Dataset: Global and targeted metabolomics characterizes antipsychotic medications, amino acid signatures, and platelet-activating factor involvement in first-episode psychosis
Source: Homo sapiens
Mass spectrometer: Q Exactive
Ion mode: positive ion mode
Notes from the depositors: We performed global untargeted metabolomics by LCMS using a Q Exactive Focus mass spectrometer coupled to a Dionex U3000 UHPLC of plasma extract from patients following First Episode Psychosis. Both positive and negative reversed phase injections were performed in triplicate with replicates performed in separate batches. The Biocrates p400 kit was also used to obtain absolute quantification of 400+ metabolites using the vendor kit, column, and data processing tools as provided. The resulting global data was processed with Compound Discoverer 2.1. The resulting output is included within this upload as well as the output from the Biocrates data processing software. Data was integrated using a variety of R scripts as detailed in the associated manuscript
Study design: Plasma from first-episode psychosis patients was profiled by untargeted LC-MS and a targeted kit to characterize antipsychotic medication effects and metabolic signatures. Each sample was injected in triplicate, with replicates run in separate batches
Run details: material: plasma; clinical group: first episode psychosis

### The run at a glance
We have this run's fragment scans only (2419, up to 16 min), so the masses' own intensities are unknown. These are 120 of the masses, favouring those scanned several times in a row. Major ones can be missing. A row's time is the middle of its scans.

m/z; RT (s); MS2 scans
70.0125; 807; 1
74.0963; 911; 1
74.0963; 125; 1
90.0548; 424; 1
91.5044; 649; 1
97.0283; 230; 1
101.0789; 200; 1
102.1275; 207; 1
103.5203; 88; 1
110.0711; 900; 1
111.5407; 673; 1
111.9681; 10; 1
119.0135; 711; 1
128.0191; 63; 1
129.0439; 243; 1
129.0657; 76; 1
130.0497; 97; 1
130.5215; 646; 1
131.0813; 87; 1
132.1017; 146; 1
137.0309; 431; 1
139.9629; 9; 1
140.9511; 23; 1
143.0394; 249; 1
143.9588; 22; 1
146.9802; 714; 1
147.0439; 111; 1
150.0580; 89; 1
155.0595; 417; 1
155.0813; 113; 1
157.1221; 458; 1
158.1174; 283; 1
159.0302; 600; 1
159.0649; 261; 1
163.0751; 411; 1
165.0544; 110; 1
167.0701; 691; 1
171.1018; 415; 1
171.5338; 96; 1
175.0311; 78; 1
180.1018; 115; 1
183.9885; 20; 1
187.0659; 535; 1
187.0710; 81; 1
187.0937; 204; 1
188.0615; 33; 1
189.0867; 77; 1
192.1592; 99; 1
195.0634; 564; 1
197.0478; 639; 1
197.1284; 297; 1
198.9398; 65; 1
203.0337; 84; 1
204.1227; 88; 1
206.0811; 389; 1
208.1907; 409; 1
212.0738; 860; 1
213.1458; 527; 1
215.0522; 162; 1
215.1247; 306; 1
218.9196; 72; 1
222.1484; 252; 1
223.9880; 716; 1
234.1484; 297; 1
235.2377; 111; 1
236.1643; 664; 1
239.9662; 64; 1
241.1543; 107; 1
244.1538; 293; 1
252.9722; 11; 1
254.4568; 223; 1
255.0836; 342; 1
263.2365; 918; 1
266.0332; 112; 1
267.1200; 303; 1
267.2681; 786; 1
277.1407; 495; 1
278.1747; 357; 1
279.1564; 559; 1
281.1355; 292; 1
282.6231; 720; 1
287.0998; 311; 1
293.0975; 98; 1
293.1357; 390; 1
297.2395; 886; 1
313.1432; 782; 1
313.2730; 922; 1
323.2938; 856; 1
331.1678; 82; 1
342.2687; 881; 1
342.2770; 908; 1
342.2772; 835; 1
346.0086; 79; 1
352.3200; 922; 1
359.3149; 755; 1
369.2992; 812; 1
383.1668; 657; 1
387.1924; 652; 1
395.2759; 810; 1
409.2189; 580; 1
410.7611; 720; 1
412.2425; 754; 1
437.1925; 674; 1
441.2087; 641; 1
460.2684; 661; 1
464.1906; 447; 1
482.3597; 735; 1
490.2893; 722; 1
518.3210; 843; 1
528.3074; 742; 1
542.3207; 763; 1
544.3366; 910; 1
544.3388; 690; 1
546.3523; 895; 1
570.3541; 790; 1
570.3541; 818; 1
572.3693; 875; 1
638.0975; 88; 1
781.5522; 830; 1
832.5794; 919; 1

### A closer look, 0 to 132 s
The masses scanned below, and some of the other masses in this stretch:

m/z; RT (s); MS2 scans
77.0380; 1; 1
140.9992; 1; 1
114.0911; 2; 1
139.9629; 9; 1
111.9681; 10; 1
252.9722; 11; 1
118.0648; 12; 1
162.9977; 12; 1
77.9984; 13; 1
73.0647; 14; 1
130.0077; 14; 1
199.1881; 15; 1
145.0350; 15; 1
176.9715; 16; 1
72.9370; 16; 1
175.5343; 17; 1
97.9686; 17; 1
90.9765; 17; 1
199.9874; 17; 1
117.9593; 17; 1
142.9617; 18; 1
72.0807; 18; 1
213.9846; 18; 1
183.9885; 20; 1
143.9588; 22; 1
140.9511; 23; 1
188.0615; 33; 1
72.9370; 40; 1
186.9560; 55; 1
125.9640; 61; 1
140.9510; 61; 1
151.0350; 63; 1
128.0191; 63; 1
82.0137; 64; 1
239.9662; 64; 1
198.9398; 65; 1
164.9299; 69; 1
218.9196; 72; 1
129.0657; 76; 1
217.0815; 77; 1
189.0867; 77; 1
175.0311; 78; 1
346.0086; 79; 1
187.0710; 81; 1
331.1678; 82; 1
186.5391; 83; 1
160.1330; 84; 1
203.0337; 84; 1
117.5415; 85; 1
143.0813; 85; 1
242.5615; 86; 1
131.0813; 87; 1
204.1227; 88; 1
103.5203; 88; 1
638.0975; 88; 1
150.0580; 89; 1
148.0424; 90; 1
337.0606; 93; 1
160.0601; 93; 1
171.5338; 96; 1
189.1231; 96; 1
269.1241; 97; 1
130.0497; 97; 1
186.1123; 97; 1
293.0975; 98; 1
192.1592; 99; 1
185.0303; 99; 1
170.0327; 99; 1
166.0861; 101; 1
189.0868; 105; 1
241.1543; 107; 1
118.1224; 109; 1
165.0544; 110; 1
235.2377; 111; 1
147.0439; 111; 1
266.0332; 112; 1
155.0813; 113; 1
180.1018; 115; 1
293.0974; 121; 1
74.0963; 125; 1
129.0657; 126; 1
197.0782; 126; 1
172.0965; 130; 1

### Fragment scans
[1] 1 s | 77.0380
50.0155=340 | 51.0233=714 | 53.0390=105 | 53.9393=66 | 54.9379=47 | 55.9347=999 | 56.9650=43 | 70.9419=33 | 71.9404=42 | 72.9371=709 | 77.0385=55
Composition C6H5+; not identified further. May be an in-source fragment. Much of the strong signal is not assigned to this ion.

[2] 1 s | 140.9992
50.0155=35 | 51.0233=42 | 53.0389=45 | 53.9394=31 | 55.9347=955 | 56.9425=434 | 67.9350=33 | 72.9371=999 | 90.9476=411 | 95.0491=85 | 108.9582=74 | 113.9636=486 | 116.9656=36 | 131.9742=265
Composition C6H5O2S+; not identified further. Much of the strong signal is not assigned to this ion.

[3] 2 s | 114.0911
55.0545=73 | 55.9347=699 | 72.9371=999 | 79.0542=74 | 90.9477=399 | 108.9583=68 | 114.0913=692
Composition C6H12NO+; not identified further. This scan alone may not settle the call. Much of the strong signal is not assigned to this ion.

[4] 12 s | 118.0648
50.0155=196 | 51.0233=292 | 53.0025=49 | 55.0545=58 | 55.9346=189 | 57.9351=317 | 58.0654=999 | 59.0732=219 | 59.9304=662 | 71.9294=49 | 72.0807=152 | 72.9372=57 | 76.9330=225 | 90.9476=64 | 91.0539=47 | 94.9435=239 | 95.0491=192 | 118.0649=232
Composition C8H8N+; not identified further.

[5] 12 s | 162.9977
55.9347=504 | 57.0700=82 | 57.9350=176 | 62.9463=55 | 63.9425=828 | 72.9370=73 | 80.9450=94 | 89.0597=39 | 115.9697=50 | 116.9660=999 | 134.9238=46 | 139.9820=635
Likely inorganic or metal-containing ion.

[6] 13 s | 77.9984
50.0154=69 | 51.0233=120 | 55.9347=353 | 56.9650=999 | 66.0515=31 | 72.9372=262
Likely inorganic or metal-containing ion.

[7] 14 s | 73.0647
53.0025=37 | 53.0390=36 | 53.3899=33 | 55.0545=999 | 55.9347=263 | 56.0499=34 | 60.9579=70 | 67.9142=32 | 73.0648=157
Likely formula C4H8O ([M+H]+, ion C4H9O+).
Fragment ions:
73.0648 = C4H9O+ precursor
55.0545 = C4H7+ (loss of H2O)
Chance of each structure for C4H8O [M+H]+:
2-methylpropanal, CC(C)C=O, p=0.13
3-Buten-1-ol, C=CCCO, p=0.07
Cyclobutanol, OC1CCC1, p=0.06
Butanone, CCC(C)=O, p=0.06
something else, p=0.68

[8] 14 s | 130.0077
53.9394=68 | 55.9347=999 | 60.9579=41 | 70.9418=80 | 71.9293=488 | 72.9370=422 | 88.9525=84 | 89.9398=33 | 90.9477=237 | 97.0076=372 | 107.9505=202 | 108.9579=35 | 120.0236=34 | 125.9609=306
Likely inorganic or metal-containing ion.

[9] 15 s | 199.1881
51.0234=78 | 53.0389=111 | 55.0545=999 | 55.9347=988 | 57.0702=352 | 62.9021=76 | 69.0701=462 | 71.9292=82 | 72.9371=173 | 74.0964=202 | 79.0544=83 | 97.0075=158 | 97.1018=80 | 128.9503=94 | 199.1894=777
By mass alone: 74.0964 C4H12N+. No formula scored well. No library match.

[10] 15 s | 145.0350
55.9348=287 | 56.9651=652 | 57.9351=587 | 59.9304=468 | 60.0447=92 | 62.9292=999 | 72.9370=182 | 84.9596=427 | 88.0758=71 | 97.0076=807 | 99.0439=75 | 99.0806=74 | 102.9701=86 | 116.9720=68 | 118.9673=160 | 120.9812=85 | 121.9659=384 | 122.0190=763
By mass alone: 99.0439 C5H7O2+. No formula scored well. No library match.

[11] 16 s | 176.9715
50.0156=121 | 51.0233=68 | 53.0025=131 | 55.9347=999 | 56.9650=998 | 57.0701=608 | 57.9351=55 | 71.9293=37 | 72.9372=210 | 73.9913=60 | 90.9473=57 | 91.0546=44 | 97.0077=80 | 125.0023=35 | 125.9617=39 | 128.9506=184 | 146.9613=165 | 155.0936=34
Likely inorganic or metal-containing ion.

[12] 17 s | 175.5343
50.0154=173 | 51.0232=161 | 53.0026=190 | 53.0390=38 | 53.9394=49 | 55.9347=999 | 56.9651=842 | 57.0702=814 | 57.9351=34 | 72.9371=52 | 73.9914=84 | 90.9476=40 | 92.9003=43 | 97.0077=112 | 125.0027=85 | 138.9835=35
No formula scored well. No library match.

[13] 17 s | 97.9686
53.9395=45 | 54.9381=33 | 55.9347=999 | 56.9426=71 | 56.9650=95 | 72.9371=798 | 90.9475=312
Likely inorganic or metal-containing ion.

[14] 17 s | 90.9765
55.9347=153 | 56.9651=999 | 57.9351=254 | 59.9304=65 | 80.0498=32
Likely salt cluster ion.

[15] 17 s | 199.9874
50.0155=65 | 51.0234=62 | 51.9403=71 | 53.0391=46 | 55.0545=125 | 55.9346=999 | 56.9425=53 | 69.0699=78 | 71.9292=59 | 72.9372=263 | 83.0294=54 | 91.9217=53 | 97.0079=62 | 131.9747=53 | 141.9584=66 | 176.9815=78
Likely inorganic or metal-containing ion.

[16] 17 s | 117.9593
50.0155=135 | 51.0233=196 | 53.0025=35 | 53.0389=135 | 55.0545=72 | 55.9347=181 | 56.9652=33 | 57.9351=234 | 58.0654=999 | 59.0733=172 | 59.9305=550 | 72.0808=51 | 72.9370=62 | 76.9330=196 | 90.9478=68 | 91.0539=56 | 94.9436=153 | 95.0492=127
No formula scored well. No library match.

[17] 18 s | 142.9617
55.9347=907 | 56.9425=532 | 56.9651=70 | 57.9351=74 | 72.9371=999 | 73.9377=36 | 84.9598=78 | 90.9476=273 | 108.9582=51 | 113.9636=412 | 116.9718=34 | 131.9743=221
Likely inorganic or metal-containing ion.

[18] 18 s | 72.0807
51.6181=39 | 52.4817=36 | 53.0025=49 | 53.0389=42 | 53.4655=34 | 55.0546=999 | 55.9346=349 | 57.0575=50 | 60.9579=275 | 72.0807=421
Composition C4H10N+; not identified further.
Fragment ions:
72.0807 = C4H10N+ precursor
55.0546 = C4H7+ (loss of NH3)

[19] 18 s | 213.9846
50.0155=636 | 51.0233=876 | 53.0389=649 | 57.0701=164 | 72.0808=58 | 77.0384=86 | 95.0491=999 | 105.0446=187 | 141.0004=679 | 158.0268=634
No formula scored well. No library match.

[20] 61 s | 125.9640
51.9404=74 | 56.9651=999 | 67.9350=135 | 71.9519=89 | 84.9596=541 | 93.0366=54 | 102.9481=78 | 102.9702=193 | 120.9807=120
Likely inorganic or metal-containing ion.

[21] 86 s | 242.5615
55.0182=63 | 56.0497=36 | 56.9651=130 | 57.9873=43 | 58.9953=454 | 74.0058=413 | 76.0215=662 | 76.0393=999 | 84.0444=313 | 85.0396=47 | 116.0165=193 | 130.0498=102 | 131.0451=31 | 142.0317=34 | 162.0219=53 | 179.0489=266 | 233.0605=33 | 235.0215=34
No formula scored well. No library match.

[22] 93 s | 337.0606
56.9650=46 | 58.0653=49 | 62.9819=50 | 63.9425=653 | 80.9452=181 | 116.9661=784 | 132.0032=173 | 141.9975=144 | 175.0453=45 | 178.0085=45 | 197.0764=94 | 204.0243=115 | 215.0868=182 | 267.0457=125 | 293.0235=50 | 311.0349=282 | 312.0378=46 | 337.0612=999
By mass alone: 58.0653 C3H8N+. No formula scored well. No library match.

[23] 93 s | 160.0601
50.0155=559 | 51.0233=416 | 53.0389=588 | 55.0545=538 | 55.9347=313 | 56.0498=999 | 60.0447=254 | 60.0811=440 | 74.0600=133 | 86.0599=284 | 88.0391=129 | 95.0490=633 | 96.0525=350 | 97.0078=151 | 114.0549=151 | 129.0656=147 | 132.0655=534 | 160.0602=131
Composition C6H10NO4+; not identified further.
Fragment ions:
160.0602 = C6H10NO4+ precursor
132.0655 = C5H10NO3+ (loss of CO)
114.0549 = C5H8NO2+ (loss of CH2O2)
88.0391 = C3H6NO2+ (loss of C3H4O2)
86.0599 = C4H8NO+ (loss of C2H2O3)
74.0600 = C3H8NO+ (loss of C3H2O3)
60.0811 = C3H10N+ (loss of C3O4)
60.0447 = C2H6NO+
56.0498 = C3H6N+
55.0545 = C4H7+
53.0389 = C4H5+
51.0233 = C4H3+
50.0155 = C4H2+•
Chance of each structure:
2-(2-oxomorpholin-4-yl)acetic acid, O=C(O)CN1CCOC(=O)C1 as [M+H]+, p=0.06
N-(2-hydroxyethyl)iminodiacetic acid, O=C(O)CN(CCO)CC(=O)O as [M+H-H2O]+, p=0.05
something else, p=0.89

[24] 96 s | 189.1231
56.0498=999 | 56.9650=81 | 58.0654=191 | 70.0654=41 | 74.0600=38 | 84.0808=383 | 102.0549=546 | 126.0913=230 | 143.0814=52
Likely formula C8H16N2O3 ([M+H]+, ion C8H17N2O3+).
Fragment ions:
143.0814 = C6H11N2O2+ (loss of C2H6O)
126.0913 = C7H12NO+ (loss of CH5NO2)
102.0549 = C4H8NO2+ (loss of C4H9NO)
84.0808 = C5H10N+
70.0654 = C4H8N+
58.0654 = C3H8N+
56.0498 = C3H6N+

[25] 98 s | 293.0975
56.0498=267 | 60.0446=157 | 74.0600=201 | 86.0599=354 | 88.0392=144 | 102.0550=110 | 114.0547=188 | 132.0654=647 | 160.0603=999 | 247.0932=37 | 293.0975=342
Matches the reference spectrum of EDTA. Formula C10H16N2O8, ion [M+H]+, structure O=C(O)CN(CCN(CC(=O)O)CC(=O)O)CC(=O)O.
Fragment ions:
293.0975 = C10H17N2O8+ precursor
247.0932 = C9H15N2O6+ (loss of CH2O2)
160.0603 = C6H10NO4+ from *CCN(CC(=O)O)CC(=O)O
132.0654 = C5H10NO3+
114.0547 = C5H8NO2+
102.0550 = C4H8NO2+
88.0392 = C3H6NO2+
86.0599 = C4H8NO+
74.0600 = C3H8NO+
60.0446 = C2H6NO+
56.0498 = C3H6N+

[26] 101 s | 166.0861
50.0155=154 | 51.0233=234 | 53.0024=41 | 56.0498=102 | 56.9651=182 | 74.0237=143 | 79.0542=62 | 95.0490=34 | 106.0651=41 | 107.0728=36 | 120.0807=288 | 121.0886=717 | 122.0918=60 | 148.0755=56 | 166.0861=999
Likely formula C9H11NO2 ([M+H]+, ion C9H12NO2+).
Fragment ions:
166.0861 = C9H12NO2+ precursor
148.0755 = C9H10NO+ (loss of H2O)
121.0886 = C8H11N+•
120.0807 = C8H10N+ (loss of CH2O2)
106.0651 = C7H8N+ (loss of C2H4O2)
95.0490 = C6H7O+ (loss of C3H5NO)
79.0542 = C6H7+ (loss of C3H5NO2)
74.0237 = C2H4NO2+ (loss of C7H8)
56.0498 = C3H6N+
53.0024 = C3HO+
51.0233 = C4H3+
50.0155 = C4H2+•

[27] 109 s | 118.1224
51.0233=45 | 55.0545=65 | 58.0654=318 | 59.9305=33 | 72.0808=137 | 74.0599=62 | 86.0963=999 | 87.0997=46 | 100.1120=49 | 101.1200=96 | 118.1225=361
Composition C6H16NO+; not identified further.
Fragment ions:
118.1225 = C6H16NO+ precursor
100.1120 = C6H14N+ (loss of H2O)
86.0963 = C5H12N+ (loss of CH4O)
74.0599 = C3H8NO+ (loss of C3H8)
72.0808 = C4H10N+ (loss of C2H6O)
58.0654 = C3H8N+ (loss of C3H8O)
55.0545 = C4H7+
Chance of each structure for C6H15NO [M+H]+:
N,N-diethylethanamine oxide, CC[N+]([O-])(CC)CC, p=0.10
something else, p=0.90

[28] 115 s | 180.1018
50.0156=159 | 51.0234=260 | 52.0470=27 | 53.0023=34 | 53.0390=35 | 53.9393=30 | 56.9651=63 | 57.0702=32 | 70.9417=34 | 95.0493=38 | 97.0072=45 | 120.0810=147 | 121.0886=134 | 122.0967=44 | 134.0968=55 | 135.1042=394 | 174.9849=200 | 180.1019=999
Composition C10H14NO2+; not identified further.
Fragment ions:
180.1019 = C10H14NO2+ precursor
135.1042 = C9H13N+•
134.0968 = C9H12N+ (loss of CH2O2)
122.0967 = C8H12N+ (loss of C2H2O2)
121.0886 = C8H11N+•
120.0810 = C8H10N+ (loss of C2H4O2)
95.0493 = C6H7O+ (loss of C4H7NO)
57.0702 = C4H9+
53.0390 = C4H5+
53.0023 = C3HO+
51.0234 = C4H3+
50.0156 = C4H2+•
Chance of each structure for C10H14NO2 [M]+:
2-(2,4,6-trimethylpyridin-1-ium-1-yl)acetic acid, Cc1cc(C)[n+](CC(=O)O)c(C)c1, p=0.39
something else, p=0.61

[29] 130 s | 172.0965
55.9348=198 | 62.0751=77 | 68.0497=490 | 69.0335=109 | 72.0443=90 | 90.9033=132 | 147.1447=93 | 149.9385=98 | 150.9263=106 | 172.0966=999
Composition C8H14NO3+; not identified further.

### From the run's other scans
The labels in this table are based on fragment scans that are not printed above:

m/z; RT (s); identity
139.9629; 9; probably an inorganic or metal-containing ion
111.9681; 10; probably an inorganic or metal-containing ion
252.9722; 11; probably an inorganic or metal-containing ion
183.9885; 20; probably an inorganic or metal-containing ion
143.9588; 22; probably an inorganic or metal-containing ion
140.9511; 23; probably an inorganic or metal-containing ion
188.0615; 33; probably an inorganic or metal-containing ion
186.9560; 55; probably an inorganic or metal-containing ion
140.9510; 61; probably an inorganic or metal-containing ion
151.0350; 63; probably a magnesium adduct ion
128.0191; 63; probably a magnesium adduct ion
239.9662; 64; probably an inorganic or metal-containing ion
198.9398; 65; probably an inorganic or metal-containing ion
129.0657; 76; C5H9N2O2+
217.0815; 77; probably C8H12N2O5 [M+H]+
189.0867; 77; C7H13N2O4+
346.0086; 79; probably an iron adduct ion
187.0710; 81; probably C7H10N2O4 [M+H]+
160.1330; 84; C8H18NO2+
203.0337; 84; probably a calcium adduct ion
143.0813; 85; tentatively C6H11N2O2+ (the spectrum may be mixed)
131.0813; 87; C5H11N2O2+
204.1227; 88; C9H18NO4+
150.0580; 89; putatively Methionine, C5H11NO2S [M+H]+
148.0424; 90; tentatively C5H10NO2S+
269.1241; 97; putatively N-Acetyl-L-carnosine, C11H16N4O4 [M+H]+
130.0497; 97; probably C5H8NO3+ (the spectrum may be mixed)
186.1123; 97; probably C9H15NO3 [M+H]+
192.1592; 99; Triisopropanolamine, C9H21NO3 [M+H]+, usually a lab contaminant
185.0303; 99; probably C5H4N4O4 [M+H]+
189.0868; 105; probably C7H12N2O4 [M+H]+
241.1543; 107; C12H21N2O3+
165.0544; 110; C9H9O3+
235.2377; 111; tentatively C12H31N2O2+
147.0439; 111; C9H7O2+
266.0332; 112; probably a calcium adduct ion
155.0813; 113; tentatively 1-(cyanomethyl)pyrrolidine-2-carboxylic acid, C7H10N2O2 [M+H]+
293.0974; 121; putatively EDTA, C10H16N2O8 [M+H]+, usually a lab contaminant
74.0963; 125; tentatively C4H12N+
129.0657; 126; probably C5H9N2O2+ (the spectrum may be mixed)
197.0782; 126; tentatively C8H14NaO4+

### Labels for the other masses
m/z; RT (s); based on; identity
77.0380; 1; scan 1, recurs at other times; probably C6H5+ (the spectrum may be mixed) (perhaps background, or a peak's tail)
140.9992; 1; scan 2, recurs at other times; probably C6H5O2S+ (the spectrum may be mixed) (perhaps background, or a peak's tail)
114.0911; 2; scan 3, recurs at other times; probably C6H12NO+ (the spectrum may be mixed) (perhaps background, or a peak's tail)
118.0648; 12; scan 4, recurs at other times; probably C8H8N+ (perhaps background, or a peak's tail)
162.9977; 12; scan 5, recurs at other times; probably an inorganic or metal-containing ion (perhaps background, or a peak's tail)
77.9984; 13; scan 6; probably an inorganic or metal-containing ion
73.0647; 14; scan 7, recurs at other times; probably C4H8O [M+H]+ (perhaps background, or a peak's tail)
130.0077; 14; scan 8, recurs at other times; probably an inorganic or metal-containing ion (perhaps background, or a peak's tail)
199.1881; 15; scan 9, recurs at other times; unassigned (perhaps background, or a peak's tail)
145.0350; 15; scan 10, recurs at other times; unassigned (perhaps background, or a peak's tail)
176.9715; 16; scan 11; probably an inorganic or metal-containing ion
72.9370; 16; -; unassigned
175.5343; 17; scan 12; unassigned
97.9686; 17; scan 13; probably an inorganic or metal-containing ion
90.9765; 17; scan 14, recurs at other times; probably a salt cluster ion (perhaps background, or a peak's tail)
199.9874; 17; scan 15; probably an inorganic or metal-containing ion
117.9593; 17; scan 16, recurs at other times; unassigned (perhaps background, or a peak's tail)
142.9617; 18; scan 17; probably an inorganic or metal-containing ion
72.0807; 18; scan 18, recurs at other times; C4H10N+ (perhaps background, or a peak's tail)
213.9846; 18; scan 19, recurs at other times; unassigned (perhaps background, or a peak's tail)
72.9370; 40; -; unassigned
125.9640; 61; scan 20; probably an inorganic or metal-containing ion
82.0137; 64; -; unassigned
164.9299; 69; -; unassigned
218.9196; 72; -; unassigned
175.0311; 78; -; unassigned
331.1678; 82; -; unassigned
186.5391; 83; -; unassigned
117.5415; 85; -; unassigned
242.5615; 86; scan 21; unassigned
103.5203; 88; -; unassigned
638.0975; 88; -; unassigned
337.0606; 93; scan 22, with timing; probably [M+2Na-H]+ of the molecule that gives 293.0975 (putatively EDTA), usually a lab contaminant
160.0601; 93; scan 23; C6H10NO4+
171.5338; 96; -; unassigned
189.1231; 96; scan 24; probably C8H16N2O3 [M+H]+
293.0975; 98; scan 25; putatively EDTA, C10H16N2O8 [M+H]+, usually a lab contaminant
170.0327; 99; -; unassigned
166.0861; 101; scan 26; probably C9H11NO2 [M+H]+
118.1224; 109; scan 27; C6H16NO+
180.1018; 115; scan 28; C10H14NO2+
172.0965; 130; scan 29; probably C8H14NO3+

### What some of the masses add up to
- At 98 s, 2 masses probably come from one molecule, putatively EDTA (C10H16N2O8), usually a lab contaminant: 293.0975 [M+H]+ and 337.0606 [M+2Na-H]+.